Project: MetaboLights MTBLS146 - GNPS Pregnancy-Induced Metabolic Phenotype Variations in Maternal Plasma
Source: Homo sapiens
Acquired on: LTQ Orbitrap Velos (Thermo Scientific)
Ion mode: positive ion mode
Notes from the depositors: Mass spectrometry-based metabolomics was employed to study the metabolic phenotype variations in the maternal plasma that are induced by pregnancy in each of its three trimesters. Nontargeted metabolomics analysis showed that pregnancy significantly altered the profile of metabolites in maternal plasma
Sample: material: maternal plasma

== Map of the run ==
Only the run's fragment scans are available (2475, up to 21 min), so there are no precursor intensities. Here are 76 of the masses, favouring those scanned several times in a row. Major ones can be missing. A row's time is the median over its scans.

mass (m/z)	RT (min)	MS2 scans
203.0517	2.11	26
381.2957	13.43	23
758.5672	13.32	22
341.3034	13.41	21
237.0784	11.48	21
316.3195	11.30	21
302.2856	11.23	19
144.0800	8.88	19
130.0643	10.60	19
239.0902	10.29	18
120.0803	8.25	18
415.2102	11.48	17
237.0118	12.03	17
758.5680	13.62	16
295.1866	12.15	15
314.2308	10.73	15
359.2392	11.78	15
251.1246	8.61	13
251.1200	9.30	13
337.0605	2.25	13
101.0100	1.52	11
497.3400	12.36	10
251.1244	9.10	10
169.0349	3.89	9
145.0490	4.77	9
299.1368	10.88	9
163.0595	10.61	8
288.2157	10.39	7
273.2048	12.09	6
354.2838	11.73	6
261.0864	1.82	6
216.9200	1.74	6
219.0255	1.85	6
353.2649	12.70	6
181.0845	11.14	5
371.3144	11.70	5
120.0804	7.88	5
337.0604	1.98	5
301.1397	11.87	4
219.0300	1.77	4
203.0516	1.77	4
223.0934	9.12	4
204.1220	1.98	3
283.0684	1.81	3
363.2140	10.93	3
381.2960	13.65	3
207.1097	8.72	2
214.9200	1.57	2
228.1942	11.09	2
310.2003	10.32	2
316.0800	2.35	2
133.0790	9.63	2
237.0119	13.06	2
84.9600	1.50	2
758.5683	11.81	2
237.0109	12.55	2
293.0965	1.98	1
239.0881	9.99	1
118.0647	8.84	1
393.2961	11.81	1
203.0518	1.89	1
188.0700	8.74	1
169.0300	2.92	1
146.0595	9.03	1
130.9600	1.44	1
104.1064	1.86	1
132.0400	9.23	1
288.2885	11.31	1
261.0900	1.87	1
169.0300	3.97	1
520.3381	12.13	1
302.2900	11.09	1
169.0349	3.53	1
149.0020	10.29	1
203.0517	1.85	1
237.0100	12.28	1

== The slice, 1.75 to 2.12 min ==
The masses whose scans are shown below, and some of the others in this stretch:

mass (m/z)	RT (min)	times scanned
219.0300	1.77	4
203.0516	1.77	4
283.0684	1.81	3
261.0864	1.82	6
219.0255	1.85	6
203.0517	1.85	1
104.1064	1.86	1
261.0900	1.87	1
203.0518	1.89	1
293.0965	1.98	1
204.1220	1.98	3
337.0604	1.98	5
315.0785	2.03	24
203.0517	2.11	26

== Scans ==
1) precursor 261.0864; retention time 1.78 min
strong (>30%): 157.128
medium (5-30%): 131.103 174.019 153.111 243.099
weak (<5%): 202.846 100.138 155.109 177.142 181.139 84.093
Composition C8H18N2NaO4S+; not identified further. This scan alone may not settle the call. Some main peaks are unassigned, so the spectrum may be mixed.

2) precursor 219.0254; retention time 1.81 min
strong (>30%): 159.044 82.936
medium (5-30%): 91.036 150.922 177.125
Likely inorganic or metal-containing ion. This scan alone may not settle the call.

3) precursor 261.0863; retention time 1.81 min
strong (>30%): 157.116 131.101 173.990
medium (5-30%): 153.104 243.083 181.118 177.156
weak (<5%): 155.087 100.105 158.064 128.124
Composition C8H18N2NaO4S+; not identified further. This scan alone may not settle the call.

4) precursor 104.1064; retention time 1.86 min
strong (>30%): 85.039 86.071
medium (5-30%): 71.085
Composition C5H14NO+; not identified further. This scan alone may not settle the call. Some main peaks are unassigned, so the spectrum may be mixed.

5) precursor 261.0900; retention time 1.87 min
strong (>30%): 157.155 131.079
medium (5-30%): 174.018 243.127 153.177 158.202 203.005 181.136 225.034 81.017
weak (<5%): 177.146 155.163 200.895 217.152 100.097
Tentative composition C8H18N2NaO4S+. This scan alone may not settle the call. Some main peaks are unassigned, so the spectrum may be mixed.

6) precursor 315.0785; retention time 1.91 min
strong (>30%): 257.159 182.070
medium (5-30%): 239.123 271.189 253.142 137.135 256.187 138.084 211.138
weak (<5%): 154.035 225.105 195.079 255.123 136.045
Tentative composition C10H16N2NaO8+. This scan alone may not settle the call. Some main peaks are unassigned, so the spectrum may be mixed.

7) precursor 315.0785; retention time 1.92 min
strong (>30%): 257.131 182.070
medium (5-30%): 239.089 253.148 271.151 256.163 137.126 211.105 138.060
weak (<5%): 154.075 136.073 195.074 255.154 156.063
Tentative composition C10H16N2NaO8+. This scan alone may not settle the call. Some main peaks are unassigned, so the spectrum may be mixed.

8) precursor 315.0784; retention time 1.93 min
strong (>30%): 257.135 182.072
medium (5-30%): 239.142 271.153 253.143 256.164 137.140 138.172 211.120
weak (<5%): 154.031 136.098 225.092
Tentative composition C10H16N2NaO8+. This scan alone may not settle the call. Some main peaks are unassigned, so the spectrum may be mixed.

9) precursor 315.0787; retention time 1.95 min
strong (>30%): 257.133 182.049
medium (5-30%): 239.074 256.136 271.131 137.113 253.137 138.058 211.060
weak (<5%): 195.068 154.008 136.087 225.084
Composition C10H16N2NaO8+; not identified further. This scan alone may not settle the call. Some main peaks are unassigned, so the spectrum may be mixed.

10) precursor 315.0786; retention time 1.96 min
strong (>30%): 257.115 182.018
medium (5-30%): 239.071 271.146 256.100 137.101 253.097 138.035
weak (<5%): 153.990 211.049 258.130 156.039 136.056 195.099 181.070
Composition C10H16N2NaO8+; not identified further. This scan alone may not settle the call. Some main peaks are unassigned, so the spectrum may be mixed.

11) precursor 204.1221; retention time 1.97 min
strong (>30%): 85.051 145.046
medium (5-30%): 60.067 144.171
Composition C9H18NO4+; not identified further. This scan alone may not settle the call.

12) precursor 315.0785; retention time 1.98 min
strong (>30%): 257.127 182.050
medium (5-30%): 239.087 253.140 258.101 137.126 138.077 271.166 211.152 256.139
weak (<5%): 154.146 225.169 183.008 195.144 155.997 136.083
Composition C10H16N2NaO8+; not identified further. This scan alone may not settle the call. Some main peaks are unassigned, so the spectrum may be mixed.

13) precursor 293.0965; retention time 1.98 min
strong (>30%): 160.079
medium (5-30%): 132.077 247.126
Composition C10H17N2O8+; not identified further. This scan alone may not settle the call. Some main peaks are unassigned, so the spectrum may be mixed.

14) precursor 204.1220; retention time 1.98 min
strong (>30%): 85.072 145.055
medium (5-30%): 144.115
Tentative composition C9H18NO4+. This scan alone may not settle the call. Some main peaks are unassigned, so the spectrum may be mixed.

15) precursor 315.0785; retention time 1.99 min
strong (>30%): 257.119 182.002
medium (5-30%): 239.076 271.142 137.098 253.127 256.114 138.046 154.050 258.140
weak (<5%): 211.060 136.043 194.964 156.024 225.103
Composition C10H16N2NaO8+; not identified further. This scan alone may not settle the call. Some main peaks are unassigned, so the spectrum may be mixed.

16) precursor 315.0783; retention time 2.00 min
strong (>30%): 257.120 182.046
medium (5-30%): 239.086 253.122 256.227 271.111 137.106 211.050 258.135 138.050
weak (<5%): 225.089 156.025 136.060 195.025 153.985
Composition C10H16N2NaO8+; not identified further. This scan alone may not settle the call. Some main peaks are unassigned, so the spectrum may be mixed.

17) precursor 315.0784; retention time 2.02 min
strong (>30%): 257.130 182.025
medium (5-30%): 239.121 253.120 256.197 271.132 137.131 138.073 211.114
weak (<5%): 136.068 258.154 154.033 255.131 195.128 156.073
Tentative composition C10H16N2NaO8+. This scan alone may not settle the call. Some main peaks are unassigned, so the spectrum may be mixed.

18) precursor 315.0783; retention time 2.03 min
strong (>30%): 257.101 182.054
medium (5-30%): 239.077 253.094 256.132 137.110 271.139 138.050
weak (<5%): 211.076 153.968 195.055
Tentative composition C10H16N2NaO8+. This scan alone may not settle the call. Some main peaks are unassigned, so the spectrum may be mixed.

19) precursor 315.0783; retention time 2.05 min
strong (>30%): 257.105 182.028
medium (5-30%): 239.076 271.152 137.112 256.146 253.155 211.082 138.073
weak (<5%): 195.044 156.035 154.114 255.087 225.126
Tentative composition C10H16N2NaO8+. This scan alone may not settle the call. Some main peaks are unassigned, so the spectrum may be mixed.

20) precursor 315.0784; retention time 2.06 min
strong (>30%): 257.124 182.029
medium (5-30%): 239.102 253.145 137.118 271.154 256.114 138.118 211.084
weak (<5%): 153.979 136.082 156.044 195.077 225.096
Tentative composition C10H16N2NaO8+. This scan alone may not settle the call. Some main peaks are unassigned, so the spectrum may be mixed.

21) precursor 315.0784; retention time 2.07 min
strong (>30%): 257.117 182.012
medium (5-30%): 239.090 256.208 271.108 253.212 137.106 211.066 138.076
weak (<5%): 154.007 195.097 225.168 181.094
Tentative composition C10H16N2NaO8+. This scan alone may not settle the call. Some main peaks are unassigned, so the spectrum may be mixed.

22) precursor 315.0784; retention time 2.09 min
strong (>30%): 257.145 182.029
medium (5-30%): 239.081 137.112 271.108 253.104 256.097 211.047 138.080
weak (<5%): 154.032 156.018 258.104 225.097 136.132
Tentative composition C10H16N2NaO8+. This scan alone may not settle the call. Some main peaks are unassigned, so the spectrum may be mixed.

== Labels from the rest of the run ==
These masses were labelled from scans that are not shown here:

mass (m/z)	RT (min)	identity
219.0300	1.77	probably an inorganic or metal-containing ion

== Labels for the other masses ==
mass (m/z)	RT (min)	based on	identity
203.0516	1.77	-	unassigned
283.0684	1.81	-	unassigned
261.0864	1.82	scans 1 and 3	probably C8H18N2NaO4S+ (the spectrum may be mixed)
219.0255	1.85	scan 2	probably an inorganic or metal-containing ion
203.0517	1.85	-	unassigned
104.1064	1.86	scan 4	probably C5H14NO+ (the spectrum may be mixed)
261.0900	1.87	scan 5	tentatively C8H18N2NaO4S+ (the spectrum may be mixed)
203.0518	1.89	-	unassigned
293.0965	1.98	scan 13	probably C10H17N2O8+ (the spectrum may be mixed)
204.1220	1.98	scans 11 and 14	probably C9H18NO4+
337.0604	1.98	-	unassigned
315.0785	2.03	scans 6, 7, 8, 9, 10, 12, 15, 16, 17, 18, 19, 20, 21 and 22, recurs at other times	tentatively C10H16N2NaO8+ (the spectrum may be mixed) (perhaps background, or a peak's tail)
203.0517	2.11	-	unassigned